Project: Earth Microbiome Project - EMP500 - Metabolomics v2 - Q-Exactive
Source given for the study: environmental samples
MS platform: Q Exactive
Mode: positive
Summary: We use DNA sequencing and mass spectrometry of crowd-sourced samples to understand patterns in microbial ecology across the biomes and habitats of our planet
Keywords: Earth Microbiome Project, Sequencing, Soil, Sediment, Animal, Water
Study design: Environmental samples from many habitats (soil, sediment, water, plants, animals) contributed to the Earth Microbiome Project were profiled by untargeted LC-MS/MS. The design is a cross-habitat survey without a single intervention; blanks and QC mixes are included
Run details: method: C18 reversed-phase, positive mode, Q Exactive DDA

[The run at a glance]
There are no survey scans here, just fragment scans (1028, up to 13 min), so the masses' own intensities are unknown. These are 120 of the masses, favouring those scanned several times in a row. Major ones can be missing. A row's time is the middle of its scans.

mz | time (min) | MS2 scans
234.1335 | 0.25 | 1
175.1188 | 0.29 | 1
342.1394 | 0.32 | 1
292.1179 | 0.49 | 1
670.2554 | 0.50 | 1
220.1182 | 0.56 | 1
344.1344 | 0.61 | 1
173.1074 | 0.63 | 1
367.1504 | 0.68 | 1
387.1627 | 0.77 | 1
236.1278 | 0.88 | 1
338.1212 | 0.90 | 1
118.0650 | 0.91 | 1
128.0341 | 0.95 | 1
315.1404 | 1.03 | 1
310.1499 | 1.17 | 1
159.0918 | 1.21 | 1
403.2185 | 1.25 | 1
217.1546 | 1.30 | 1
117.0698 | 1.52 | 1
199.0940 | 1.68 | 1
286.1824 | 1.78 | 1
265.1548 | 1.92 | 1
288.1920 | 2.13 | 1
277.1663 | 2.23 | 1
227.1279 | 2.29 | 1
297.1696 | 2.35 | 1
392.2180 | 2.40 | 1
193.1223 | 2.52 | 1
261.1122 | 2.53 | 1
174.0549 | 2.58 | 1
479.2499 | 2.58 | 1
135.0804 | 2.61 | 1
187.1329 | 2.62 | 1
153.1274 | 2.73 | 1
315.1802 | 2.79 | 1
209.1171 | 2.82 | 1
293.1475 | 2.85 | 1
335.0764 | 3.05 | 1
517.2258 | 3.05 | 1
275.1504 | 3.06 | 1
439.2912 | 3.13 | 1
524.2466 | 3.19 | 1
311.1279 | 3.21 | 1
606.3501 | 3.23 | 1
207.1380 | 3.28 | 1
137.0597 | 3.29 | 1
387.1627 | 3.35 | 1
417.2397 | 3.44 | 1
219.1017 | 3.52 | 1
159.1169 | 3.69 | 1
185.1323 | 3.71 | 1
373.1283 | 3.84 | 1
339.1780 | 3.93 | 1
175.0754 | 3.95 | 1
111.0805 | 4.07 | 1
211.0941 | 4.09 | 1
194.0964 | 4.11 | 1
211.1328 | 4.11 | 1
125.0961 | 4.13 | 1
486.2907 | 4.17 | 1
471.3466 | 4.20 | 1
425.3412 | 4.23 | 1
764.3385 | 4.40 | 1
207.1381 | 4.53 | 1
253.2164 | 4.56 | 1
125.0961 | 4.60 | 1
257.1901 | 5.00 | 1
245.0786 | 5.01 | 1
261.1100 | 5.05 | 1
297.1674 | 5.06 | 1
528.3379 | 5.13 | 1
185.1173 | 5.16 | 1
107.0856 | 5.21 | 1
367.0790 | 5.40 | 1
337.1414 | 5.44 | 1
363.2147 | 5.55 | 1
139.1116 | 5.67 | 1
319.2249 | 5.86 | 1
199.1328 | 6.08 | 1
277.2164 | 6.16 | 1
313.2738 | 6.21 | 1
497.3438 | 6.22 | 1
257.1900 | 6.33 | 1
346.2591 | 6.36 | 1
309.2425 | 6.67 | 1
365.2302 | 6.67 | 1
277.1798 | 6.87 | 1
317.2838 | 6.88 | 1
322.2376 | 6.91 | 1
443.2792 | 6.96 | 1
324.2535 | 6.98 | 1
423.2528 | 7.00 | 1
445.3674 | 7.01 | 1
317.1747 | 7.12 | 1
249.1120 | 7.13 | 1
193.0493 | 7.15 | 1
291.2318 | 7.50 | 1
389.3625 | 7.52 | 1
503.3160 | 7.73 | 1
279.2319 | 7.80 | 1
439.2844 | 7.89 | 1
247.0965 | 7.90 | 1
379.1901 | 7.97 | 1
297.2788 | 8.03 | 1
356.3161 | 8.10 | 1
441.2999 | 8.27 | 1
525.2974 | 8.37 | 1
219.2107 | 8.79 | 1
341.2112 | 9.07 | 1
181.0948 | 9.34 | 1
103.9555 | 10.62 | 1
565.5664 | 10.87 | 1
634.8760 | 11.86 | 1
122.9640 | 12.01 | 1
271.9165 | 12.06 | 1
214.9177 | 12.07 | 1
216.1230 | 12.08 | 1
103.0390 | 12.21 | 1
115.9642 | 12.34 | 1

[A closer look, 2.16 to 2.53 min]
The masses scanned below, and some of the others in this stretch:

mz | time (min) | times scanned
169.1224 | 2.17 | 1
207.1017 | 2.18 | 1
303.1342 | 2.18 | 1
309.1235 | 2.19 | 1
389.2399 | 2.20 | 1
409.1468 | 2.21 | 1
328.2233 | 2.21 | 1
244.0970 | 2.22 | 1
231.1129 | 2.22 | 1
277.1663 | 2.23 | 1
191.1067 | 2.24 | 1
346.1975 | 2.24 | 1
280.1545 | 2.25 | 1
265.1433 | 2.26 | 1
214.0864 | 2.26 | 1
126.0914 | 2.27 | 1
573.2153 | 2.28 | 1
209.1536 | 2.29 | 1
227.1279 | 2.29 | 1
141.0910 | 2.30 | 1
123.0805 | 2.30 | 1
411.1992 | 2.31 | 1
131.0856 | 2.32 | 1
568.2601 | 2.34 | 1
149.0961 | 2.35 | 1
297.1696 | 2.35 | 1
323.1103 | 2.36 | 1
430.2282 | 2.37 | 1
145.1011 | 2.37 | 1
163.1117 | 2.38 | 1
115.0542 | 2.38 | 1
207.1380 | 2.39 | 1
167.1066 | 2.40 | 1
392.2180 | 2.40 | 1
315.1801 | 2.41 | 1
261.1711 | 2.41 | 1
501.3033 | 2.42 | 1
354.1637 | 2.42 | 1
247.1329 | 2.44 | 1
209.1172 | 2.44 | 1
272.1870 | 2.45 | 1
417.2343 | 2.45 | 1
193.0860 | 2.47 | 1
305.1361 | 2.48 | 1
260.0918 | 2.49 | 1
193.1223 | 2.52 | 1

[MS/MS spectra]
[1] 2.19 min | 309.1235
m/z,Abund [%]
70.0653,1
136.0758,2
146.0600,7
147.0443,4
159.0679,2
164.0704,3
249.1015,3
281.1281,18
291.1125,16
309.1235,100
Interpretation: C18H17N2O3+; most likely C18H16N2O3 as [M+H]+. No structure assigned.
Peak assignments:
  309.1235 C18H17N2O3+ precursor
  291.1125 C18H15N2O2+ loss of H2O
  281.1281 C17H17N2O2+ loss of CO
  249.1015 C16H13N2O+ loss of C2H4O2
  164.0704 C9H10NO2+
  159.0679 C10H9NO+•
  147.0443 C9H7O2+
  146.0600 C9H8NO+
  136.0758 C8H10NO+
  70.0653 C4H8N+

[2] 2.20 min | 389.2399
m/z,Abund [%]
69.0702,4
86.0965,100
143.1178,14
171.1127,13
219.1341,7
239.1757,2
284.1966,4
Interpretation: C17H33N4O6+; most likely C17H32N4O6 as [M+H]+. No structure assigned.
Peak assignments:
  219.1341 C9H19N2O4+
  171.1127 C8H15N2O2+
  143.1178 C7H15N2O+
  86.0965 C5H12N+

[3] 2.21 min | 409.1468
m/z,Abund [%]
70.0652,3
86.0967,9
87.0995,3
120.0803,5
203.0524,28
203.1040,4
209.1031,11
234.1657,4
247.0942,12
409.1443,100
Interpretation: Precursor loses C6H10O5 to 247.0942. Small ions: 120.0803 C8H10N+, 86.0967 C5H12N+, 70.0652 C4H8N+. Commonly read as 120.0803 (phenylalanine immonium), 86.0967 (leucine or isoleucine immonium), though other structures fit. No confident formula. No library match.

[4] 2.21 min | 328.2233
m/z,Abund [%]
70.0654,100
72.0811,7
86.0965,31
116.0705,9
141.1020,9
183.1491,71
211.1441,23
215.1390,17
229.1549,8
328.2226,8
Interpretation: C16H30N3O4+; most likely C16H29N3O4 as [M+H]+. No structure assigned.
Peak assignments:
  328.2226 C16H30N3O4+ precursor
  229.1549 C11H21N2O3+ loss of C5H9NO
  215.1390 C10H19N2O3+
  211.1441 C11H19N2O2+
  183.1491 C10H19N2O+
  141.1020 C7H13N2O+
  116.0705 C5H10NO2+
  86.0965 C5H12N+
  72.0811 C4H10N+
  70.0654 C4H8N+
Ranked candidates for C16H29N3O4 [M+H]+:
  Ile-Pro-Val, CCC(C)C(N)C(=O)N1CCCC1C(=O)NC(C(=O)O)C(C)C: 28%
  Leu-Pro-Val, CC(C)CC(N)C(=O)N1CCCC1C(=O)NC(C(=O)O)C(C)C: 10%
  CCC(C)C(NC(=O)C1CCCN1C(=O)C(N)C(C)C)C(=O)O: 3%
  other: 59%

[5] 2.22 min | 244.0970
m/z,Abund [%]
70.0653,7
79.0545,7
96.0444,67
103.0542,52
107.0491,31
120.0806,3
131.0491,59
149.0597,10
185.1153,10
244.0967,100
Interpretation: Composition C14H14NO3+; not identified further.
Peak assignments:
  244.0967 C14H14NO3+ precursor
  149.0597 C9H9O2+ loss of C5H5NO
  131.0491 C9H7O+
  120.0806 C8H10N+
  107.0491 C7H7O+
  103.0542 C8H7+
  96.0444 C5H6NO+
  79.0545 C6H7+
  70.0653 C4H8N+

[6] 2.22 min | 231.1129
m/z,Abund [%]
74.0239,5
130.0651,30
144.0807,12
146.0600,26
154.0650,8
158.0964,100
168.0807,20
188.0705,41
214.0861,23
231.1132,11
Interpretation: Tetrahydroharman-3-carboxylic acid, C13H14N2O2, [M+H]+, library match (level 2). SMILES CC1NC(C(=O)O)Cc2c1[nH]c1ccccc21.
Peak assignments:
  231.1132 C13H15N2O2+ precursor
  214.0861 C13H12NO2+ loss of NH3
  188.0705 C11H10NO2+ loss of C2H5N
  168.0807 C12H10N+ loss of CH5NO2
  158.0964 C11H12N+ loss of C2H3NO2
  154.0650 C11H8N+ loss of C2H7NO2
  146.0600 C9H8NO+ loss of C4H7NO
  144.0807 C10H10N+ loss of C3H5NO2
  130.0651 C9H8N+ indolylmethyl (quinolinium)
  74.0239 C2H4NO2+

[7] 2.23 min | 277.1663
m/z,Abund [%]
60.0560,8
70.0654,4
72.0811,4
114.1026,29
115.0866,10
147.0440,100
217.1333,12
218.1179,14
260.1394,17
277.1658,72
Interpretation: [M+H]+ of C14H20N4O2. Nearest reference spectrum Coumaroyl agmatine, NC(N)=NCCCCNC(=O)C=Cc1ccc(O)cc1; the fit is partial, so an isomer is as likely.
Peak assignments:
  277.1658 C14H21N4O2+ precursor
  260.1394 C14H18N3O2+ loss of NH3
  218.1179 C13H16NO2+ loss of CH5N3
  217.1333 C13H17N2O+ loss of CH4N2O
  147.0440 C9H7O2+
  115.0866 C5H11N2O+
  114.1026 C5H12N3+
  72.0811 C4H10N+

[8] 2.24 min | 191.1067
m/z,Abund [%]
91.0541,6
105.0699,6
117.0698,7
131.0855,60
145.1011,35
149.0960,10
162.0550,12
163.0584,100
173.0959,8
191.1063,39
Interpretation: Composition C12H15O2+; not identified further.

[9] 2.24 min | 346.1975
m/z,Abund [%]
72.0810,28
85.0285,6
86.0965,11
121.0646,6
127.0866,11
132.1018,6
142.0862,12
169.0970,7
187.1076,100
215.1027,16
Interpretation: Tentatively Asp-Val-Leu, CC(C)CC(NC(=O)C(NC(=O)C(N)CC(=O)O)C(C)C)C(=O)O or a related isomer (C15H27N3O6, [M+H]+).
Peak assignments:
  215.1027 C9H15N2O4+
  187.1076 C8H15N2O3+
  169.0970 C8H13N2O2+
  142.0862 C7H12NO2+
  132.1018 C6H14NO2+
  127.0866 C6H11N2O+
  121.0646 C8H9O+
  86.0965 C5H12N+
  85.0285 C4H5O2+
  72.0810 C4H10N+
Ranked candidates for C15H27N3O6 [M+H]+:
  Asp-Val-Leu, CC(C)CC(NC(=O)C(NC(=O)C(N)CC(=O)O)C(C)C)C(=O)O: 17%
  Asp-Val-Ile, CCC(C)C(NC(=O)C(NC(=O)C(N)CC(=O)O)C(C)C)C(=O)O: 8%
  other: 75%

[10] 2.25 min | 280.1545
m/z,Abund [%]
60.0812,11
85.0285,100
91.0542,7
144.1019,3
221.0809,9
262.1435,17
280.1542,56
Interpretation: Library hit: Phenylacetyl-carnitine; C15H22NO4; [M]+; c1(CC(=O)OC(CC(=O)O)C[N+](C)(C)C)ccccc1.
Peak assignments:
  280.1542 C15H22NO4+ precursor
  221.0809 C12H13O4+ (piece *CC(CC(=O)O)OC(=O)Cc1ccccc1)
  144.1019 C7H14NO2+
  91.0542 C7H7+ benzyl/tropylium
  85.0285 C4H5O2+ acylcarnitine marker
  60.0812 C3H10N+ protonated trimethylamine

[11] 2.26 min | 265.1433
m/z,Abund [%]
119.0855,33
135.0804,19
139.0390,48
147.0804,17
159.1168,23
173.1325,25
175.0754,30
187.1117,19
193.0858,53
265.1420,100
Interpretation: Composition C15H21O4+; not identified further.
Peak assignments:
  265.1420 C15H21O4+ precursor
  193.0858 C11H13O3+ loss of C4H8O
  187.1117 C13H15O+ loss of C2H6O3
  175.0754 C11H11O2+ loss of C4H10O2
  173.1325 C13H17+ loss of C2H4O4
  159.1168 C12H15+
  147.0804 C10H11O+
  139.0390 C7H7O3+
  135.0804 C9H11O+
  119.0855 C9H11+

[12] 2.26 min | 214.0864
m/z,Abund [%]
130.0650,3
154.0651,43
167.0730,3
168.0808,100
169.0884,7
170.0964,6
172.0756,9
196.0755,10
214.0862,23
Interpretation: Appears at about the same time as scan 6, and together they fit one molecule, C13H14N2O2, as [M+H]+ there and [M+H-NH3]+ here. That would make the ion C13H12NO2+.
Peak assignments:
  214.0862 C13H12NO2+ precursor
  196.0755 C13H10NO+ loss of H2O
  172.0756 C11H10NO+ loss of C2H2O
  170.0964 C12H12N+ loss of CO2
  168.0808 C12H10N+ loss of CH2O2
  154.0651 C11H8N+ loss of C2H4O2

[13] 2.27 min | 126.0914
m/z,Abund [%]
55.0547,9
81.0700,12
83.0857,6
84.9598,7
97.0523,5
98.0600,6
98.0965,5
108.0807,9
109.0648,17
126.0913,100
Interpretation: Composition C7H12NO+; not identified further.
Peak assignments:
  126.0913 C7H12NO+ precursor
  109.0648 C7H9O+ loss of NH3
  108.0807 C7H10N+ loss of H2O
  98.0965 C6H12N+ loss of CO
  98.0600 C5H8NO+ loss of C2H4
  83.0857 C6H11+ loss of HNCO
  81.0700 C6H9+ loss of CH3NO
  55.0547 C4H7+ loss of C3H5NO

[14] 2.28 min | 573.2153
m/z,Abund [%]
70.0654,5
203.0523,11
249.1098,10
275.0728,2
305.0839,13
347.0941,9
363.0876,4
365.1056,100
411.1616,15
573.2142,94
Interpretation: C24H38NaO14+; most likely C24H38O14 as [M+Na]+. No structure assigned.
Peak assignments:
  573.2142 C24H38NaO14+ precursor
  411.1616 C18H28NaO9+
  365.1056 C12H22NaO11+
  347.0941 C12H20NaO10+
  305.0839 C10H18NaO9+
  249.1098 C12H18NaO4+
  203.0523 C6H12NaO6+

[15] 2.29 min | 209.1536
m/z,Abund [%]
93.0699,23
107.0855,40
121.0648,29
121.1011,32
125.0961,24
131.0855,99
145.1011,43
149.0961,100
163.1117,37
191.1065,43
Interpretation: Composition C13H21O2+; not identified further.
Peak assignments:
  163.1117 C11H15O+ loss of C2H6O
  149.0961 C10H13O+ loss of C3H8O
  145.1011 C11H13+
  131.0855 C10H11+
  125.0961 C8H13O+ loss of C5H8O
  121.1011 C9H13+ loss of C4H8O2
  121.0648 C8H9O+ loss of C5H12O
  107.0855 C8H11+
  93.0699 C7H9+

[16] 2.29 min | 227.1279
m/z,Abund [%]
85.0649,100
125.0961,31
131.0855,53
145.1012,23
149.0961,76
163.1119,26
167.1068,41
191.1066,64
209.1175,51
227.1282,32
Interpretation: Precursor loses H2O to 209.1175, 2 H2O to 191.1066, C2H4O2 to 167.1068, CH2O2 + H2O to 163.1119. Small ions: 167.1068 C10H15O2+, 163.1119 C11H15O+, 149.0961 C10H13O+, 125.0961 C8H13O+, 85.0649 C5H9O+. No confident formula. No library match.

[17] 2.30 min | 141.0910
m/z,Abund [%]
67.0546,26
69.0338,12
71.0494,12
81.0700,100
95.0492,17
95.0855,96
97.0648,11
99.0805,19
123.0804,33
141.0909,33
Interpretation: C8H13O2+; most likely C8H12O2 as [M+H]+. No structure assigned.
Peak assignments:
  141.0909 C8H13O2+ precursor
  123.0804 C8H11O+ loss of H2O
  99.0805 C6H11O+ loss of C2H2O
  97.0648 C6H9O+ loss of C2H4O
  95.0855 C7H11+ loss of CH2O2
  95.0492 C6H7O+ loss of C2H6O
  81.0700 C6H9+ loss of C2H4O2
  71.0494 C4H7O+ loss of C4H6O
  69.0338 C4H5O+ loss of C4H8O
  67.0546 C5H7+ loss of C3H6O2

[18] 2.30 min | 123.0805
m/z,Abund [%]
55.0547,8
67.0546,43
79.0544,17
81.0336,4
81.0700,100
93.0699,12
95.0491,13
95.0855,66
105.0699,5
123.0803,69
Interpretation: Comes out with scan 17, and together they fit one molecule, C8H12O2, as [M+H]+ there and [M+H-H2O]+ here. So this ion is probably C8H11O+.
Peak assignments:
  123.0803 C8H11O+ precursor
  105.0699 C8H9+ loss of H2O
  95.0855 C7H11+ loss of CO
  95.0491 C6H7O+ loss of C2H4
  93.0699 C7H9+ loss of CH2O
  81.0700 C6H9+ loss of C2H2O
  81.0336 C5H5O+ loss of C3H6
  79.0544 C6H7+ loss of C2H4O
  67.0546 C5H7+ loss of C3H4O
  55.0547 C4H7+ loss of C4H4O

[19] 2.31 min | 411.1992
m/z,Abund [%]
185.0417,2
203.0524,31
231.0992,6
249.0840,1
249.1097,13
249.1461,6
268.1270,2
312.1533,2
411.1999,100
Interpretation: C19H32NaO8+; most likely C19H32O8 as [M+Na]+. No structure assigned.
Peak assignments:
  411.1999 C19H32NaO8+ precursor
  249.1461 C13H22NaO3+
  249.1097 C12H18NaO4+
  231.0992 C12H16NaO3+
  203.0524 C6H12NaO6+
  185.0417 C6H10NaO5+

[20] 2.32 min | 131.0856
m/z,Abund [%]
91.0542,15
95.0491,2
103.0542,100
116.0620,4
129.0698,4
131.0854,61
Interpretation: Composition C10H11+; not identified further. May be an in-source fragment.
Peak assignments:
  131.0854 C10H11+ precursor
  103.0542 C8H7+ loss of C2H4
  91.0542 C7H7+ loss of C3H4

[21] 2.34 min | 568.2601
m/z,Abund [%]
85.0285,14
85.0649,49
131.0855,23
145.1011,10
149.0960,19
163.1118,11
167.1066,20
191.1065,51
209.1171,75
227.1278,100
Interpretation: Elutes with scan 14, and the two masses fit one molecule, C24H38O14, as [M+Na]+ there and [M+NH4]+ here. The ion is then C24H42NO14+.
Peak assignments:
  227.1278 C12H19O4+
  209.1171 C12H17O3+
  191.1065 C12H15O2+
  167.1066 C10H15O2+
  163.1118 C11H15O+
  149.0960 C10H13O+
  145.1011 C11H13+
  131.0855 C10H11+
  85.0649 C5H9O+
  85.0285 C4H5O2+

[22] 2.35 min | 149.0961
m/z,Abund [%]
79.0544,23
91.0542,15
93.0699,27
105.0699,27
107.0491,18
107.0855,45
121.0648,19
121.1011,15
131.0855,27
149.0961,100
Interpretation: Composition C10H13O+; not identified further.
Peak assignments:
  149.0961 C10H13O+ precursor
  131.0855 C10H11+ loss of H2O
  121.1011 C9H13+ loss of CO
  121.0648 C8H9O+ loss of C2H4
  107.0855 C8H11+ loss of C2H2O
  107.0491 C7H7O+ loss of C3H6
  105.0699 C8H9+ loss of C2H4O
  93.0699 C7H9+ loss of C3H4O
  91.0542 C7H7+ loss of C3H6O
  79.0544 C6H7+ loss of C4H6O

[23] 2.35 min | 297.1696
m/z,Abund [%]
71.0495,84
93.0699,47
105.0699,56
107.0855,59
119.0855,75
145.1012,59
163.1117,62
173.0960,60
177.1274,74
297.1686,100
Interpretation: Composition C16H25O5+; not identified further.
Peak assignments:
  297.1686 C16H25O5+ precursor
  177.1274 C12H17O+
  163.1117 C11H15O+
  145.1012 C11H13+
  119.0855 C9H11+
  107.0855 C8H11+
  105.0699 C8H9+
  93.0699 C7H9+
  71.0495 C4H7O+

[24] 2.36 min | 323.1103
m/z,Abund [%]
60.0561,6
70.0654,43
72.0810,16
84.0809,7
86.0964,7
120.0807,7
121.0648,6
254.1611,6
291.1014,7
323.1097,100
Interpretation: Small ions: 121.0648 C8H9O+, 120.0807 C8H10N+, 86.0964 C5H12N+, 84.0809 C5H10N+, 72.0810 C4H10N+, 70.0654 C4H8N+. Commonly read as 120.0807 (phenylalanine immonium), 86.0964 (leucine or isoleucine immonium), 84.0809 (lysine or pipecolate immonium), though other structures fit. No confident formula. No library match.

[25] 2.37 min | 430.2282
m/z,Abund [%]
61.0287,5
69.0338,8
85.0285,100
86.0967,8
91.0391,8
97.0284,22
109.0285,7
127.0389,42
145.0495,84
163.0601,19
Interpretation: C17H36NO11+; most likely C17H32O11 as [M+NH4]+. No structure assigned.
Peak assignments:
  163.0601 C6H11O5+
  145.0495 C6H9O4+
  127.0389 C6H7O3+
  109.0285 C6H5O2+
  97.0284 C5H5O2+
  91.0391 C3H7O3+
  85.0285 C4H5O2+
  69.0338 C4H5O+
  61.0287 C2H5O2+
Ranked candidates for C17H32O11 [M+NH4]+:
  CCCCCOC1OC(CO)C(OC2OC(CO)C(O)C(O)C2O)C(O)C1O: 7%
  CCCC(C)OC1OC(COC2OC(CO)C(O)C(O)C2O)C(O)C(O)C1O: 4%
  Isopentyl gentiobioside, CC(C)CCOC1OC(COC2OC(CO)C(O)C(O)C2O)C(O)C(O)C1O: 3%
  other: 86%

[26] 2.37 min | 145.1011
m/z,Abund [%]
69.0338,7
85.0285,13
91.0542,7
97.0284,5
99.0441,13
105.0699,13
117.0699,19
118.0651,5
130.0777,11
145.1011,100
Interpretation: Ion formula probably C11H13+. A better scan would help confirm this.

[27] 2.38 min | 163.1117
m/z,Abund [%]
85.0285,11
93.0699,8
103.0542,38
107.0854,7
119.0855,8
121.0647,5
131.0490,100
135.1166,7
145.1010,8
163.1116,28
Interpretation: Composition C11H15O+; not identified further. May be an in-source fragment.

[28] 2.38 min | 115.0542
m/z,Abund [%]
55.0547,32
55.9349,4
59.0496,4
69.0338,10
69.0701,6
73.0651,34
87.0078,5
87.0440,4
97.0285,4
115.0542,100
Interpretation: Ion formula probably C9H7+. May be an in-source fragment.

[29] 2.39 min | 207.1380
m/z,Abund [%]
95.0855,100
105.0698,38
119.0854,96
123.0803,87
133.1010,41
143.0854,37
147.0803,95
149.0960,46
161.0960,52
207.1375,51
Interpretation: Composition C13H19O2+; not identified further.
Peak assignments:
  207.1375 C13H19O2+ precursor
  161.0960 C11H13O+ loss of C2H6O
  149.0960 C10H13O+ loss of C3H6O
  147.0803 C10H11O+ loss of C3H8O
  143.0854 C11H11+
  133.1010 C10H13+ loss of C3H6O2
  123.0803 C8H11O+ loss of C5H8O
  119.0854 C9H11+ loss of C4H8O2
  105.0698 C8H9+
  95.0855 C7H11+
Ranked candidates for C13H18O2 [M+H]+:
  4-Oxo-b-ionone, CC(=O)C=CC1=C(C)C(=O)CCC1(C)C: 8%
  3,5,5-trimethyl-4-[(E)-3-oxobut-1-enyl]cyclohex-2-en-1-one, CC(=O)C=CC1C(C)=CC(=O)CC1(C)C: 5%
  other: 87%

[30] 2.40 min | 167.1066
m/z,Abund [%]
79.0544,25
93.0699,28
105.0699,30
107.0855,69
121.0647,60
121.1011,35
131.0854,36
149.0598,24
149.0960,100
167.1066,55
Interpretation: Composition C10H15O2+; not identified further.
Peak assignments:
  167.1066 C10H15O2+ precursor
  149.0960 C10H13O+ loss of H2O
  131.0854 C10H11+ loss of 2 H2O
  121.1011 C9H13+ loss of CH2O2
  121.0647 C8H9O+ loss of C2H6O
  107.0855 C8H11+ loss of C2H4O2
  105.0699 C8H9+ loss of C2H6O2
  93.0699 C7H9+ loss of C3H6O2
  79.0544 C6H7+ loss of C4H8O2

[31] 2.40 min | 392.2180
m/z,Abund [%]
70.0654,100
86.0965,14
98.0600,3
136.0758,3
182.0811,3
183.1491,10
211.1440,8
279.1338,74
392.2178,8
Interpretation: Tentatively Ile-Pro-Tyr, CCC(C)C(N)C(=O)N1CCCC1C(=O)NC(Cc1ccc(O)cc1)C(=O)O or a related isomer (C20H29N3O5, [M+H]+).
Peak assignments:
  392.2178 C20H30N3O5+ precursor
  279.1338 C14H19N2O4+
  211.1440 C11H19N2O2+
  183.1491 C10H19N2O+
  86.0965 C5H12N+
  70.0654 C4H8N+
Ranked candidates for C20H29N3O5 [M+H]+:
  Ile-Pro-Tyr, CCC(C)C(N)C(=O)N1CCCC1C(=O)NC(Cc1ccc(O)cc1)C(=O)O: 29%
  Leu-Pro-Tyr, CC(C)CC(N)C(=O)N1CCCC1C(=O)NC(Cc1ccc(O)cc1)C(=O)O: 15%
  other: 56%

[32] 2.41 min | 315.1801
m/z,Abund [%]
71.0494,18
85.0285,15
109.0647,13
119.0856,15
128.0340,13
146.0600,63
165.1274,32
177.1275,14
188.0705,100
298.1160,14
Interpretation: Small ions: 165.1274 C11H17O+, 119.0856 C9H11+, 109.0647 C7H9O+, 85.0285 C4H5O2+, 71.0494 C4H7O+. No confident formula. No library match.

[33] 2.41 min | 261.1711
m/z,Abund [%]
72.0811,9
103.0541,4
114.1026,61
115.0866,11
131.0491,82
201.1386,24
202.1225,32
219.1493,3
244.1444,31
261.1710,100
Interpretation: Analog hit: Coumaroyl agmatine | NC(N)=NCCCCNC(=O)C=Cc1ccc(O)cc1 | [M+H]+ | delta -15.9949 | -O. Ion C14H21N4O+, neutral C14H20N4O. The link is tentative.
Peak assignments:
  261.1710 C14H21N4O+ precursor
  244.1444 C14H18N3O+ loss of NH3
  219.1493 C13H19N2O+ loss of CH2N2
  202.1225 C13H16NO+ loss of CH5N3
  201.1386 C13H17N2+ loss of CH4N2O
  131.0491 C9H7O+
  115.0866 C5H11N2O+
  114.1026 C5H12N3+
  103.0541 C8H7+
  72.0811 C4H10N+

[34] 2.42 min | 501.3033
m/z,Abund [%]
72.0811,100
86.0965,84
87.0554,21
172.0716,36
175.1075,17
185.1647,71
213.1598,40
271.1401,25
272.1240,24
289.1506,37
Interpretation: C22H41N6O7+; most likely C22H40N6O7 as [M+H]+. No structure assigned.
Peak assignments:
  289.1506 C11H21N4O5+
  272.1240 C11H18N3O5+
  271.1401 C11H19N4O4+
  213.1598 C11H21N2O2+
  185.1647 C10H21N2O+
  175.1075 C7H15N2O3+
  172.0716 C6H10N3O3+
  87.0554 C3H7N2O+
  86.0965 C5H12N+
  72.0811 C4H10N+
Ranked candidates for C22H40N6O7 [M+H]+:
  CC(C)CC(NC(=O)C(N)C(C)C)C(=O)NC(CC(N)=O)C(=O)NCC(=O)NC(C(=O)O)C(C)C (in silico): 23%
  other: 77%

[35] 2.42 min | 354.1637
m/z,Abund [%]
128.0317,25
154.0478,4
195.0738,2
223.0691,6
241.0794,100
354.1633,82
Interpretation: C14H25N3NaO6+; most likely C14H25N3O6 as [M+Na]+. No structure assigned.
Peak assignments:
  354.1633 C14H25N3NaO6+ precursor
  241.0794 C8H14N2NaO5+
  223.0691 C8H12N2NaO4+
  154.0478 C5H9NNaO3+
  128.0317 C3H7NNaO3+

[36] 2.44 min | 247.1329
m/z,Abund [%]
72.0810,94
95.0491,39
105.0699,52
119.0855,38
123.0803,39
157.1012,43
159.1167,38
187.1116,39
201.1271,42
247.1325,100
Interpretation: Composition C15H19O3+; not identified further.
Peak assignments:
  247.1325 C15H19O3+ precursor
  201.1271 C14H17O+ loss of CH2O2
  187.1116 C13H15O+ loss of C2H4O2
  159.1167 C12H15+ loss of C3H4O3
  157.1012 C12H13+ loss of C3H6O3
  123.0803 C8H11O+
  119.0855 C9H11+
  105.0699 C8H9+
  95.0491 C6H7O+

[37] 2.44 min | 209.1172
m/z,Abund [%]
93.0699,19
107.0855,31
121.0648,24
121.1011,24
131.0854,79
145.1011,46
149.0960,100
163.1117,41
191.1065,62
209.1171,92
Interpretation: Composition C12H17O3+; not identified further.
Peak assignments:
  209.1171 C12H17O3+ precursor
  191.1065 C12H15O2+ loss of H2O
  163.1117 C11H15O+ loss of CH2O2
  149.0960 C10H13O+ loss of C2H4O2
  145.1011 C11H13+ loss of CH2O2 + H2O
  131.0854 C10H11+ loss of C2H6O3
  121.1011 C9H13+ loss of C3H4O3
  121.0648 C8H9O+ loss of C4H8O2
  107.0855 C8H11+
  93.0699 C7H9+

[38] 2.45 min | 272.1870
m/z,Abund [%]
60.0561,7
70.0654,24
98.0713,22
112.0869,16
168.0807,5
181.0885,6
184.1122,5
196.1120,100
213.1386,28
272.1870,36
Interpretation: Tentatively N=C(N)NCCCC1NCCc2c1[nH]c1ccccc21 (C15H21N5, [M+H]+).
Peak assignments:
  272.1870 C15H22N5+ precursor
  213.1386 C14H17N2+ loss of CH5N3
  184.1122 C13H14N+ loss of C2H8N4
  168.0807 C12H10N+
  112.0869 C5H10N3+
  98.0713 C4H8N3+
  70.0654 C4H8N+
Ranked candidates for C15H21N5 [M+H]+:
  N=C(N)NCCCC1NCCc2c1[nH]c1ccccc21: 50%
  other: 50%

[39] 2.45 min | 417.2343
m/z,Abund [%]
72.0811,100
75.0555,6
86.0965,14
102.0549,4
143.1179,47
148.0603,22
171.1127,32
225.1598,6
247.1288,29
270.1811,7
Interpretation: C18H33N4O7+; most likely C18H32N4O7 as [M+H]+. No structure assigned.
Peak assignments:
  270.1811 C13H24N3O3+
  247.1288 C10H19N2O5+
  225.1598 C12H21N2O2+
  171.1127 C8H15N2O2+
  148.0603 C5H10NO4+
  143.1179 C7H15N2O+
  86.0965 C5H12N+
  75.0555 C2H7N2O+
  72.0811 C4H10N+
Ranked candidates for C18H32N4O7 [M+H]+:
  CC(C)CC(NC(=O)CN)C(=O)NC(C(=O)NC(CCC(=O)O)C(=O)O)C(C)C (in silico): 10%
  CCC(C)C(NC(=O)CN)C(=O)NC(C(=O)NC(CCC(=O)O)C(=O)O)C(C)C (in silico): 3%
  other: 87%

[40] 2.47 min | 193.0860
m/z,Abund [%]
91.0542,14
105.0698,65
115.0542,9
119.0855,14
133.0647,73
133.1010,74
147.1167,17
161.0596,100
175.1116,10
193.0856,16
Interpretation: Composition C11H13O3+; not identified further.
Peak assignments:
  193.0856 C11H13O3+ precursor
  161.0596 C10H9O2+ loss of CH4O
  133.0647 C9H9O+ loss of C2H4O2
  119.0855 C9H11+ loss of C2H2O3
  115.0542 C9H7+ loss of C2H6O3
  105.0698 C8H9+ loss of C3H4O3
  91.0542 C7H7+

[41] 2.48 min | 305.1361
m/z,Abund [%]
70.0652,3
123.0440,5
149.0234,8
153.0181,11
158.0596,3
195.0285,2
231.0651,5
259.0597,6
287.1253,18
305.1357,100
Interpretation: Comes out with scan 33, and together they fit one molecule, C14H20N4O, as [M+H]+ there and [M+2Na-H]+ here. Without that clue: Precursor loses H2O to 287.1253. Small ions: 158.0596 C10H8NO+, 123.0440 C7H7O2+, 70.0652 C4H8N+. Commonly read as 70.0652 (proline immonium), though other structures fit. No confident formula. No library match.

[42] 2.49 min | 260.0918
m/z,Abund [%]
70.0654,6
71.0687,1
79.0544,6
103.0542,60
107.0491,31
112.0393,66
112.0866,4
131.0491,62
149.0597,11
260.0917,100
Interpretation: Composition C14H14NO4+; not identified further.
Peak assignments:
  260.0917 C14H14NO4+ precursor
  149.0597 C9H9O2+
  131.0491 C9H7O+
  112.0393 C5H6NO2+
  107.0491 C7H7O+
  103.0542 C8H7+
  79.0544 C6H7+
  70.0654 C4H8N+

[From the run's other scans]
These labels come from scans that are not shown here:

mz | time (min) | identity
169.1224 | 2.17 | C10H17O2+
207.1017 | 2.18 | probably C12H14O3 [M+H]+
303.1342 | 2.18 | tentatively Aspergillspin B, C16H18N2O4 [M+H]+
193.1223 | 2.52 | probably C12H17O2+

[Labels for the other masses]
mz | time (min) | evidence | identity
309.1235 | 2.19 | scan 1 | probably C18H16N2O3 [M+H]+
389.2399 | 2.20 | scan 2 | probably C17H32N4O6 [M+H]+
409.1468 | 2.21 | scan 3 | unknown
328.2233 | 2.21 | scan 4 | probably C16H29N3O4 [M+H]+
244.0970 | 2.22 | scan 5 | C14H14NO3+
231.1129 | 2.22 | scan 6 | putatively Tetrahydroharman-3-carboxylic acid, C13H14N2O2 [M+H]+
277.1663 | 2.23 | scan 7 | tentatively Coumaroyl agmatine or an isomer, C14H20N4O2 [M+H]+
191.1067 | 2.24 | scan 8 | probably C12H15O2+
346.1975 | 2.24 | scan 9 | tentatively Asp-Val-Leu or an isomer, C15H27N3O6 [M+H]+
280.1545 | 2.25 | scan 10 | putatively Phenylacetyl-carnitine, C15H22NO4 [M]+
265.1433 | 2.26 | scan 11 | C15H21O4+
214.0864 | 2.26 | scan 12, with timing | probably [M+H-NH3]+ of the molecule that gives 231.1129 (putatively Tetrahydroharman-3-carboxylic acid)
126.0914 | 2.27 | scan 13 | C7H12NO+
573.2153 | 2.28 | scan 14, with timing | probably [M+Na]+ of the molecule that gives 568.2601 (C24H38O14)
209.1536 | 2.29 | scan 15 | C13H21O2+
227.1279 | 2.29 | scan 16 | unknown
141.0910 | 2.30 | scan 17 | probably C8H12O2 [M+H]+
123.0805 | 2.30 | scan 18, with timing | probably [M+H-H2O]+ of the molecule that gives 141.0910 (C8H12O2)
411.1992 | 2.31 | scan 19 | probably C19H32O8 [M+Na]+
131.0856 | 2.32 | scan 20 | C10H11+
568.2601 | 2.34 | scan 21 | probably C24H38O14 [M+NH4]+
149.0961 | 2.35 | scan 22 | C10H13O+
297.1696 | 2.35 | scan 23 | C16H25O5+
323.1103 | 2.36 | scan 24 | unknown
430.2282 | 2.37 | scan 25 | probably C17H32O11 [M+NH4]+
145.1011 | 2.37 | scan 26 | tentatively C11H13+
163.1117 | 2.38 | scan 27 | probably C11H15O+
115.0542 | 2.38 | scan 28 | tentatively C9H7+
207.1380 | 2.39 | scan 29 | C13H19O2+
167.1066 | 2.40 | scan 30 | C10H15O2+
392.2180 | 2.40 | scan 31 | tentatively Ile-Pro-Tyr or an isomer, C20H29N3O5 [M+H]+
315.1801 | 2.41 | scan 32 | unknown
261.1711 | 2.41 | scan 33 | probably C14H20N4O [M+H]+
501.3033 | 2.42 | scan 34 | probably C22H40N6O7 [M+H]+
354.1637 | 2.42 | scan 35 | probably C14H25N3O6 [M+Na]+
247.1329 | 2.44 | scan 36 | C15H19O3+
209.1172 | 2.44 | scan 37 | C12H17O3+
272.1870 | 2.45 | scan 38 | tentatively N=C(N)NCCCC1NCCc2c1[nH]c1ccccc21, C15H21N5 [M+H]+
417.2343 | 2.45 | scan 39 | probably C18H32N4O7 [M+H]+
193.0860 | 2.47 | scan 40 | C11H13O3+
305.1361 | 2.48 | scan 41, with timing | probably [M+2Na-H]+ of the molecule that gives 261.1711 (C14H20N4O)
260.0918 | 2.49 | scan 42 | C14H14NO4+

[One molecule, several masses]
- At 2.22 min, 2 masses probably come from one molecule, putatively Tetrahydroharman-3-carboxylic acid (C13H14N2O2): 231.1129 [M+H]+ and 214.0864 [M+H-NH3]+.
- At 2.30 min, 2 masses probably come from one molecule, C8H12O2: 141.0910 [M+H]+ and 123.0805 [M+H-H2O]+.
- At 2.34 min, 2 masses probably come from one molecule, C24H38O14: 568.2601 [M+NH4]+ and 573.2153 [M+Na]+.
- At 2.41 min, 2 masses probably come from one molecule, C14H20N4O: 261.1711 [M+H]+ and 305.1361 [M+2Na-H]+.